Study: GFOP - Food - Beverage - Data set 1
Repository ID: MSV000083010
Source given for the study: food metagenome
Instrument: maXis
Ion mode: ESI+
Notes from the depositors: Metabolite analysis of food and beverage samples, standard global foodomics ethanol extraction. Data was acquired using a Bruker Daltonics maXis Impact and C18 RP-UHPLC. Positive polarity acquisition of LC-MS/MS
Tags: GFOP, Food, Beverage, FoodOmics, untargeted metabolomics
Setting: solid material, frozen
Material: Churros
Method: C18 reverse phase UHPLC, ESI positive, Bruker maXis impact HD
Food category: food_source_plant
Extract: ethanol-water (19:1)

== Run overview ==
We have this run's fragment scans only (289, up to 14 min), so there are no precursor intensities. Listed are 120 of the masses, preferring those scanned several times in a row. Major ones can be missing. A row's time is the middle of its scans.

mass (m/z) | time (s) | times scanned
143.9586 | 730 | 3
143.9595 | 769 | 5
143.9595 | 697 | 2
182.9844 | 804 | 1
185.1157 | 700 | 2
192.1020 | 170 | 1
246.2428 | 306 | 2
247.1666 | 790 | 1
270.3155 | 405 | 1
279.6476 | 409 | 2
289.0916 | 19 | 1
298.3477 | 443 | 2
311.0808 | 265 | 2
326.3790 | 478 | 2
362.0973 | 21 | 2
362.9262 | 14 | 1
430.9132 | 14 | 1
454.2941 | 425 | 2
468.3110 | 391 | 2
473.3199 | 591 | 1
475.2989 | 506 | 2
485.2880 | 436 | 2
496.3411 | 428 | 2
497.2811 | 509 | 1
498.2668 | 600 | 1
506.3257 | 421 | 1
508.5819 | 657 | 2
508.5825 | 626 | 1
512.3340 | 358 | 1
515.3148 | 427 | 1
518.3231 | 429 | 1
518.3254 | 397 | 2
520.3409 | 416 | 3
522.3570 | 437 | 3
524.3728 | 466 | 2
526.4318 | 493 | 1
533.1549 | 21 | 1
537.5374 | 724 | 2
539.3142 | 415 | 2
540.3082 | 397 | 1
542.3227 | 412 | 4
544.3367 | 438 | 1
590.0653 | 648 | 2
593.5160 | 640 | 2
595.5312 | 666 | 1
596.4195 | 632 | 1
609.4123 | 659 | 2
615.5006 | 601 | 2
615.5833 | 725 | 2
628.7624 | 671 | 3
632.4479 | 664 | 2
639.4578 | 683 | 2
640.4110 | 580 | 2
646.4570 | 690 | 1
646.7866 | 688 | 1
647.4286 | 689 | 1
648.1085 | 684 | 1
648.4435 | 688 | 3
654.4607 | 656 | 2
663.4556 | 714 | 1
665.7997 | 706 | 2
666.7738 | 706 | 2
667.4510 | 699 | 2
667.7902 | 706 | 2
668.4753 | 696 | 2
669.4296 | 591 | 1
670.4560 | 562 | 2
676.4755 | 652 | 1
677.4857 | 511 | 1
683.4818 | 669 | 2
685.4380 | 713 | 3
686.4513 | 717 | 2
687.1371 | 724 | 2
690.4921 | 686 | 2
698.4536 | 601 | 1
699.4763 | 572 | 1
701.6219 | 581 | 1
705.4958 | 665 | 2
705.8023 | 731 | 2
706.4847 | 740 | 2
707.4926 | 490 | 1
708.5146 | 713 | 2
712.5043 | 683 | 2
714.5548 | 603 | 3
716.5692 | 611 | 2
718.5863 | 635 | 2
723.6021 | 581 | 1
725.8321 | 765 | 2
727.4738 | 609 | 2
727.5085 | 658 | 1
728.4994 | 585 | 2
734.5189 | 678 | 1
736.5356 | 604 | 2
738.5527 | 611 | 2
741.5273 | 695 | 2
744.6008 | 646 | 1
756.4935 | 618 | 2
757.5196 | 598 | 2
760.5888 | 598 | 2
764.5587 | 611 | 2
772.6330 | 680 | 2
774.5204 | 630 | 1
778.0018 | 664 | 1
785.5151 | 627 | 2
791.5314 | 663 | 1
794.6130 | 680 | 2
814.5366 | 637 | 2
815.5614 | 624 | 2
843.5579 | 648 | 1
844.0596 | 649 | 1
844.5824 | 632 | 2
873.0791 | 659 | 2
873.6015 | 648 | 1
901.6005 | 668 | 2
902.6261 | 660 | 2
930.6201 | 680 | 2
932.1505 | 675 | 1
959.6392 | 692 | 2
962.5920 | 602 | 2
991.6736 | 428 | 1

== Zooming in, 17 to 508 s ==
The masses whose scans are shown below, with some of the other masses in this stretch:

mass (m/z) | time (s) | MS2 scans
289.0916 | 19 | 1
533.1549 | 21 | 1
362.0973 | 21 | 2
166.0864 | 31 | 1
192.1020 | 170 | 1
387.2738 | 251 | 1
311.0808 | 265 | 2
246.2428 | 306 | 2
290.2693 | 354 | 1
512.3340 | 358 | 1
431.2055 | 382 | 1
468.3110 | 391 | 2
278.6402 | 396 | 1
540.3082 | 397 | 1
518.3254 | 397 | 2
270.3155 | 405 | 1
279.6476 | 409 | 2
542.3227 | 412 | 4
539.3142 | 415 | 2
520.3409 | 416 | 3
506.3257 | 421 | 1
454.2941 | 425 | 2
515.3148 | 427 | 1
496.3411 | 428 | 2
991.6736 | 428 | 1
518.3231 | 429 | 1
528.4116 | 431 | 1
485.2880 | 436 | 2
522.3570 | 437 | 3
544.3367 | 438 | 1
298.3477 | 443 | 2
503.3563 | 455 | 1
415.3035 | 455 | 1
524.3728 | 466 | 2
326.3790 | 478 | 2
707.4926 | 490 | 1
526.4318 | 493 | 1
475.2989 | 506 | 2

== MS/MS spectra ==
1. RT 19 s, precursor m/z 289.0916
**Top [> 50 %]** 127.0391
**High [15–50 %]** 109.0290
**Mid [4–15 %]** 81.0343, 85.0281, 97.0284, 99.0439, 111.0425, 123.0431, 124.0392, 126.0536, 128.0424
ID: Ion formula C12H17O8+; adduct and structure open. (p = 1.00).
Assigned peaks:
  127.0391 = C6H7O3+
  109.0290 = C6H5O2+
  99.0439 = C5H7O2+
  97.0284 = C5H5O2+
  85.0281 = C4H5O2+
  81.0343 = C5H5O+

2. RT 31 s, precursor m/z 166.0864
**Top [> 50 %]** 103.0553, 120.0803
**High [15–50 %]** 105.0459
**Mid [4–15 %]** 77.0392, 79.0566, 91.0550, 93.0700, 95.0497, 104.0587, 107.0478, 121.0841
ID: Putatively Phenylalanine (C9H11NO2, [M+H]+): NC(Cc1ccccc1)C(=O)O. Class: Organic acids and derivatives > Carboxylic acids and derivatives.
Assigned peaks:
  103.0553 = C8H7+ (CH5NO2 lost)
  95.0497 = C6H7O+ (C3H5NO lost)
  93.0700 = C7H9+ (piece *Cc1ccccc1)
  91.0550 = C7H7+ benzyl/tropylium

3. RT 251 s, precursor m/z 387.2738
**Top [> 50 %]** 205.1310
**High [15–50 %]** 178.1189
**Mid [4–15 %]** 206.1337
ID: Tentative composition C20H36N4NaO2+. This scan alone may not settle the call.

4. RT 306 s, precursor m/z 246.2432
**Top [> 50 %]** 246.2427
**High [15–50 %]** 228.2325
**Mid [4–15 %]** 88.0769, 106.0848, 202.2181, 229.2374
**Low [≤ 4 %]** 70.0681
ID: Ion formula C14H32NO2+; adduct and structure open. (p = 1.00).
Assigned peaks:
  246.2427 = C14H32NO2+ precursor
  228.2325 = C14H30NO+ (H2O lost)
  202.2181 = C12H28NO+ (C2H4O lost)

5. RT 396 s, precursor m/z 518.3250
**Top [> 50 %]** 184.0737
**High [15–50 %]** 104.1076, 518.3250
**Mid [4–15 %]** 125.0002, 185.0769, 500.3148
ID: [M+H]+ of LPC 18:3, C26H48NO7P (rule-based lipid annotation).
Assigned peaks:
  518.3250 = C26H49NO7P+ precursor
  500.3148 = C26H47NO6P+ (H2O lost)
  184.0737 = C5H15NO4P+
  125.0002 = C2H6O4P+
  104.1076 = C5H14NO+

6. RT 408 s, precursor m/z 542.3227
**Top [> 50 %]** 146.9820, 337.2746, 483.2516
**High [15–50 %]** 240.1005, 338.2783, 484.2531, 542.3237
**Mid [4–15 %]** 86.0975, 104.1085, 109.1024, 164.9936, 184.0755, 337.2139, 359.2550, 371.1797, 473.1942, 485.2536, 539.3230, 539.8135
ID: Likely formula C26H50NO7P ([M+Na]+, ion C26H50NNaO7P+). (p = 0.99). Likely class: Glycerophospholipids.
Assigned peaks:
  542.3237 = C26H50NNaO7P+ precursor
  483.2516 = C23H41NaO7P+ (C3H9N lost)
  337.2746 = C21H37O3+
  164.9936 = C2H7NaO5P+
  146.9820 = C2H5NaO4P+
  109.1024 = C8H13+
  104.1085 = C5H14NO+
  86.0975 = C5H12N+

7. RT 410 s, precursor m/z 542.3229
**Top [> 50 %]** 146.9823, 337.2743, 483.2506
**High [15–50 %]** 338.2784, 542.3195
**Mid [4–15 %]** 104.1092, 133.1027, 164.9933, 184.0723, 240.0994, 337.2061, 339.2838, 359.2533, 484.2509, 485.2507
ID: Likely formula C26H50NO7P ([M+Na]+, ion C26H50NNaO7P+). (p = 1.00). Likely class: Glycerophospholipids.
Assigned peaks:
  542.3195 = C26H50NNaO7P+ precursor
  483.2506 = C23H41NaO7P+ (C3H9N lost)
  164.9933 = C2H7NaO5P+
  146.9823 = C2H5NaO4P+
  133.1027 = C10H13+

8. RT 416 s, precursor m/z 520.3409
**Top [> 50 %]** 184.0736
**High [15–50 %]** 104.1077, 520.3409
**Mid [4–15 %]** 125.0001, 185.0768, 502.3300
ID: Appears at about the same time as scan 6, and the two masses fit one molecule, C26H50NO7P, as [M+Na]+ there and [M+H]+ here. [M+H]+ of LPC 18:2, C26H50NO7P (rule-based lipid annotation).
Assigned peaks:
  520.3409 = C26H51NO7P+ precursor
  184.0736 = C5H15NO4P+
  125.0001 = C2H6O4P+
  104.1077 = C5H14NO+

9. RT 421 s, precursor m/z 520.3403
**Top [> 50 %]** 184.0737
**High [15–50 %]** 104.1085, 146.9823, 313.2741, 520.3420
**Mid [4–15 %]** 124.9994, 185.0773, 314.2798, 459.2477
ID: This mass peaks at the same time as that of scan 6, and the two masses fit one molecule, C26H50NO7P, as [M+Na]+ there and [M+H]+ here. Tentatively the lipid LPC 18:2 (C26H50NO7P, [M+H]+). (p = 0.54).
Assigned peaks:
  520.3420 = C26H51NO7P+ precursor
  184.0737 = C5H15NO4P+

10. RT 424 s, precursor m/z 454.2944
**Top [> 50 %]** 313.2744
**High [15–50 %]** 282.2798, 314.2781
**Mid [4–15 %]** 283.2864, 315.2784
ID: LPE 16:0, C21H44NO7P, [M+H]+; lysophosphatidylethanolamine by its class-specific fragments.
Assigned peaks:
  313.2744 = C19H37O3+
  282.2798 = C18H36NO+

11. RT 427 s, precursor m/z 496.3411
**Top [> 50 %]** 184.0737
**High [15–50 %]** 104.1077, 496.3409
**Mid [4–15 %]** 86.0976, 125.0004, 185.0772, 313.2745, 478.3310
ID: lysophosphatidylcholine; LPC 16:0; C24H50NO7P; [M+H]+. Branching and the place of the chain on the backbone are not determined.
Assigned peaks:
  496.3409 = C24H51NO7P+ precursor
  478.3310 = C24H49NO6P+ (H2O lost)
  313.2745 = C19H37O3+
  184.0737 = C5H15NO4P+
  125.0004 = C2H6O4P+
  104.1077 = C5H14NO+
  86.0976 = C5H12N+

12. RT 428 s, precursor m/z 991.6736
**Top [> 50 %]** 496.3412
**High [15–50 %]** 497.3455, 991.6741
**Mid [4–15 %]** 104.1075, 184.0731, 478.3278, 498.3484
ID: Appears at about the same time as scan 11, and together they fit one molecule, C24H50NO7P, as [M+H]+ there and [2M+H]+ here. The ion is then C48H101N2O14P2+.
Assigned peaks:
  991.6741 = C48H101N2O14P2+ precursor
  496.3412 = C24H51NO7P+
  104.1075 = C5H14NO+

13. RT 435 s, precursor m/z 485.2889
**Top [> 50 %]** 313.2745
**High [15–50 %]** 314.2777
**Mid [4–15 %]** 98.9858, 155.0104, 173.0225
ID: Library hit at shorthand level: LPG 16:0 | C22H45O9P | [M+H]+. The spectrum gives chain length, not branching or attachment site. Compound class: lysophosphatidylglycerol.
Assigned peaks:
  313.2745 = C19H37O3+
  173.0225 = C3H10O6P+
  155.0104 = C3H8O5P+

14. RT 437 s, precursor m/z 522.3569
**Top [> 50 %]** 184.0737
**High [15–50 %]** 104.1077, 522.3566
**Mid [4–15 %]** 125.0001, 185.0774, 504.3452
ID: LPC 18:1, C26H52NO7P, [M+H]+; lysophosphatidylcholine by its class-specific fragments.
Assigned peaks:
  522.3566 = C26H53NO7P+ precursor
  184.0737 = C5H15NO4P+
  125.0001 = C2H6O4P+
  104.1077 = C5H14NO+

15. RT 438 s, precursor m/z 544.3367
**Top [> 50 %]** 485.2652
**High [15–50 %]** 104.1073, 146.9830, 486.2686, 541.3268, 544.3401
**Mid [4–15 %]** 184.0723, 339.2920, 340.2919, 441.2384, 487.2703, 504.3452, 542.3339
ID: Likely formula C26H52NO7P ([M+Na]+, ion C26H52NNaO7P+). (p = 0.99). Likely class: Glycerophospholipids.
Assigned peaks:
  485.2652 = C23H43NaO7P+ (C3H9N lost)
  441.2384 = C21H39NaO6P+
  339.2920 = C21H39O3+
  146.9830 = C2H5NaO4P+
  104.1073 = C5H14NO+

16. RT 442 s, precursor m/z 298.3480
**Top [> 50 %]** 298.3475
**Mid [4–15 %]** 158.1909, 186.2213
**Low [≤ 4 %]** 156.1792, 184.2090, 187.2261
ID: Ion formula C20H44N+; adduct and structure open. This scan alone may not settle the call.

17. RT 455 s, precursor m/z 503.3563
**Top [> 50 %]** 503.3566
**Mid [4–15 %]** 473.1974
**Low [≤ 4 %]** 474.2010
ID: Tentative composition C25H52NaO8+. Another ion of the same compound would help confirm this.

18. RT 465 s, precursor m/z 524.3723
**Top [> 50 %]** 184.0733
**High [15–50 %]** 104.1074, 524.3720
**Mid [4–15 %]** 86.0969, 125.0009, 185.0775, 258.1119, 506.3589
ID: [M+H]+ of LPC 18:0, C26H54NO7P (rule-based lipid annotation).
Assigned peaks:
  524.3720 = C26H55NO7P+ precursor
  258.1119 = C8H21NO6P+
  125.0009 = C2H6O4P+
  104.1074 = C5H14NO+
  86.0969 = C5H12N+

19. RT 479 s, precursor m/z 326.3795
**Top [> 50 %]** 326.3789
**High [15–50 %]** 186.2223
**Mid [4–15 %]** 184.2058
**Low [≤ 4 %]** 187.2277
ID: [M]+ of C22H48N: Didecyl-dimethylammonium, CCCCCCCCCC[N+](C)(C)CCCCCCCCCC, or an isomer much like it. (p = 0.96). Likely class: Organonitrogen compounds.
Assigned peaks:
  326.3789 = C22H48N+ precursor
  186.2223 = C12H28N+

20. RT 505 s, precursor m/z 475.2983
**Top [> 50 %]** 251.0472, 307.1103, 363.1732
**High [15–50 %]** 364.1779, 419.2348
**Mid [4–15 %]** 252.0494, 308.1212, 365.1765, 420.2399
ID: Likely formula C28H43O4P ([M+H]+, ion C28H44O4P+). (p = 0.90). Likely class: Organic phosphoric acids and derivatives.
Assigned peaks:
  363.1732 = C20H28O4P+
  307.1103 = C16H20O4P+
  251.0472 = C12H12O4P+

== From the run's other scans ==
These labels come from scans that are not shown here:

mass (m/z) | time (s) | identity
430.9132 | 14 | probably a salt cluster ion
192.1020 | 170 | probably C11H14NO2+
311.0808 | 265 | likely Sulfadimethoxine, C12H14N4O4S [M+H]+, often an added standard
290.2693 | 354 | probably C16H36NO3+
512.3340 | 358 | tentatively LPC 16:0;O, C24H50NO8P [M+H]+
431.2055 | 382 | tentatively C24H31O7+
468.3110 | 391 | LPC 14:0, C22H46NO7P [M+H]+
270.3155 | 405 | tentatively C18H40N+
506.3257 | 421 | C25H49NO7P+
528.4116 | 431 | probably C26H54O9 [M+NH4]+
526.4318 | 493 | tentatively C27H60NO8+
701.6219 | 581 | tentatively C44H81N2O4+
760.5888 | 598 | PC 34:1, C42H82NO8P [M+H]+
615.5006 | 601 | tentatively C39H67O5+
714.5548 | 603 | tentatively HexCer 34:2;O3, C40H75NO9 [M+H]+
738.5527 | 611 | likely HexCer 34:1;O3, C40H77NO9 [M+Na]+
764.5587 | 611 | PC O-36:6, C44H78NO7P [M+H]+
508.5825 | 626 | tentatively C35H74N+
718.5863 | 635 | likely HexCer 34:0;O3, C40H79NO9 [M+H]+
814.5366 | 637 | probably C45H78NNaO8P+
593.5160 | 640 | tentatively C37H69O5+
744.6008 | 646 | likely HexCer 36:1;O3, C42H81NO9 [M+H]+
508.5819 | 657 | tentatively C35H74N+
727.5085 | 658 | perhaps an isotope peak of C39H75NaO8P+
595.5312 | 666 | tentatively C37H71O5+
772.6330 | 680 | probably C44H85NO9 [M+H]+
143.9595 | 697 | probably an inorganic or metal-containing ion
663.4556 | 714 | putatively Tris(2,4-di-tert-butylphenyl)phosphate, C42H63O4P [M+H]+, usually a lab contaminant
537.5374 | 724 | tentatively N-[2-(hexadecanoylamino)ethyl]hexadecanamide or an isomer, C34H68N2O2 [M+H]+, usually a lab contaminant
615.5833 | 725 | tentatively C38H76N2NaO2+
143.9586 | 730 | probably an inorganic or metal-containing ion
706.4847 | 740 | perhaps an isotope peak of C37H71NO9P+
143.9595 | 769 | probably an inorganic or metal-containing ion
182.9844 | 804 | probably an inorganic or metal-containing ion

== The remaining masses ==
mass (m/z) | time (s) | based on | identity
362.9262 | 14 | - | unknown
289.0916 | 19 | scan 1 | C12H17O8+
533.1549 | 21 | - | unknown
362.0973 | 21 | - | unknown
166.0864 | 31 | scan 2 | putatively Phenylalanine, C9H11NO2 [M+H]+
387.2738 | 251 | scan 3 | tentatively C20H36N4NaO2+
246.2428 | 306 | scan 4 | C14H32NO2+
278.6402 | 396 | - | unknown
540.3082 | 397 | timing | probably [M+Na]+ of the molecule that gives 518.3254 (LPC 18:3)
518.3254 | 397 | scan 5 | LPC 18:3, C26H48NO7P [M+H]+
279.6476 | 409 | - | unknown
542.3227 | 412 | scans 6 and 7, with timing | probably [M+Na]+ of the molecule that gives 520.3409 (LPC 18:2)
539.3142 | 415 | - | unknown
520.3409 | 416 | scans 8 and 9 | LPC 18:2, C26H50NO7P [M+H]+
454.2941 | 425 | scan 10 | LPE 16:0, C21H44NO7P [M+H]+
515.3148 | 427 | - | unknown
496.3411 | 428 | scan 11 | LPC 16:0, C24H50NO7P [M+H]+
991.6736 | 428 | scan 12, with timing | probably [2M+H]+ of the molecule that gives 496.3411 (LPC 16:0)
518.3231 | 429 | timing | probably [M+Na]+ of the molecule that gives 496.3411 (LPC 16:0)
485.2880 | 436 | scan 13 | putatively LPG 16:0, C22H45O9P [M+H]+
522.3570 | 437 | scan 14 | LPC 18:1, C26H52NO7P [M+H]+
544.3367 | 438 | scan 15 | probably C26H52NO7P [M+Na]+
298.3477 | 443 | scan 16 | probably C20H44N+
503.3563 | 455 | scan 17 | tentatively C25H52NaO8+
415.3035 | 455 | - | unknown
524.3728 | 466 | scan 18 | LPC 18:0, C26H54NO7P [M+H]+
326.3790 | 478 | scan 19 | Didecyl-dimethylammonium or an isomer, C22H48N [M]+, usually a lab contaminant
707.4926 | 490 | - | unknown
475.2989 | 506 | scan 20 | probably C28H43O4P [M+H]+
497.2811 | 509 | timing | probably [M+Na]+ of the molecule that gives 475.2989 (C28H43O4P)
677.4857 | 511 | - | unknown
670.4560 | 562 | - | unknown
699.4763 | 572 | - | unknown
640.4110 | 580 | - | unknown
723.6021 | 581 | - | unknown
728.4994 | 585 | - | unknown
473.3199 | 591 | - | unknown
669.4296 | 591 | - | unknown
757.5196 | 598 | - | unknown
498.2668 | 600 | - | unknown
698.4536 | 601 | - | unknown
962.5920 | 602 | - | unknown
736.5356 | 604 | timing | probably [M+Na]+ of the molecule that gives 714.5548 (tentatively HexCer 34:2;O3)
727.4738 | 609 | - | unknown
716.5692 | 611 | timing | probably [M+H]+ of the molecule that gives 738.5527 (likely HexCer 34:1;O3)
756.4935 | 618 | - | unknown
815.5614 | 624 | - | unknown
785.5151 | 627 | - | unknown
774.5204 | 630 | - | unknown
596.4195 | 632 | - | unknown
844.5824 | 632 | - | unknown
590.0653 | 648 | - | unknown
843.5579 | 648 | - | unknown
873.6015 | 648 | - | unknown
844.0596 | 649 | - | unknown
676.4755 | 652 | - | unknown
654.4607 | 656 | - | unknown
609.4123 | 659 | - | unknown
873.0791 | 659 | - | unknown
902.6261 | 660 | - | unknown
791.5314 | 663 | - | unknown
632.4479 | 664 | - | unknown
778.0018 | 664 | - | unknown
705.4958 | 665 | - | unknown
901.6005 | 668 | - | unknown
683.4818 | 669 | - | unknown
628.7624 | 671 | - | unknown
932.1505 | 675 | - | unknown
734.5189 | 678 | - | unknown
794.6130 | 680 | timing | probably [M+Na]+ of the molecule that gives 772.6330 (C44H85NO9)
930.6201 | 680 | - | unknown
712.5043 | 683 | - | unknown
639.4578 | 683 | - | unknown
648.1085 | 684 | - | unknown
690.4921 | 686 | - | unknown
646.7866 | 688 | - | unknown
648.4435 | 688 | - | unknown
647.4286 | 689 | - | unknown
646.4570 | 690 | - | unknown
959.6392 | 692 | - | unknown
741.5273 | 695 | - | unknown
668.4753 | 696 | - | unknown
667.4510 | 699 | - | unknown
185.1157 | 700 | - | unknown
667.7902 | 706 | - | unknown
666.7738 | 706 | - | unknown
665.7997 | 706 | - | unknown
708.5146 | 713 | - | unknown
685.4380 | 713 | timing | probably [M+Na]+ of the molecule that gives 663.4556 (putatively Tris(2,4-di-tert-butylphenyl)phosphate), usually a lab contaminant
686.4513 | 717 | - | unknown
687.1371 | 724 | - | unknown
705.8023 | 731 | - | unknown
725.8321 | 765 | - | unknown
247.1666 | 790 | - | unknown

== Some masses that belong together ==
- At 397 s, 2 masses probably come from one molecule, LPC 18:3 (C26H48NO7P): 518.3254 [M+H]+ and 540.3082 [M+Na]+.
- At 416 s, 2 masses probably come from one molecule, LPC 18:2 (C26H50NO7P): 520.3409 [M+H]+ and 542.3227 [M+Na]+.
- At 428 s, 3 masses probably come from one molecule, LPC 16:0 (C24H50NO7P): 496.3411 [M+H]+, 518.3231 [M+Na]+ and 991.6736 [2M+H]+.
- At 506 s, 2 masses probably come from one molecule, C28H43O4P: 475.2989 [M+H]+ and 497.2811 [M+Na]+.
- At 603 s, 2 masses probably come from one molecule, tentatively HexCer 34:2;O3 (C40H75NO9): 714.5548 [M+H]+ and 736.5356 [M+Na]+.
- At 611 s, 2 masses probably come from one molecule, likely HexCer 34:1;O3 (C40H77NO9): 738.5527 [M+Na]+ and 716.5692 [M+H]+.
- At 680 s, 2 masses probably come from one molecule, C44H85NO9: 772.6330 [M+H]+ and 794.6130 [M+Na]+.
- At 714 s, 2 masses probably come from one molecule, putatively Tris(2,4-di-tert-butylphenyl)phosphate (C42H63O4P), usually a lab contaminant: 663.4556 [M+H]+ and 685.4380 [M+Na]+.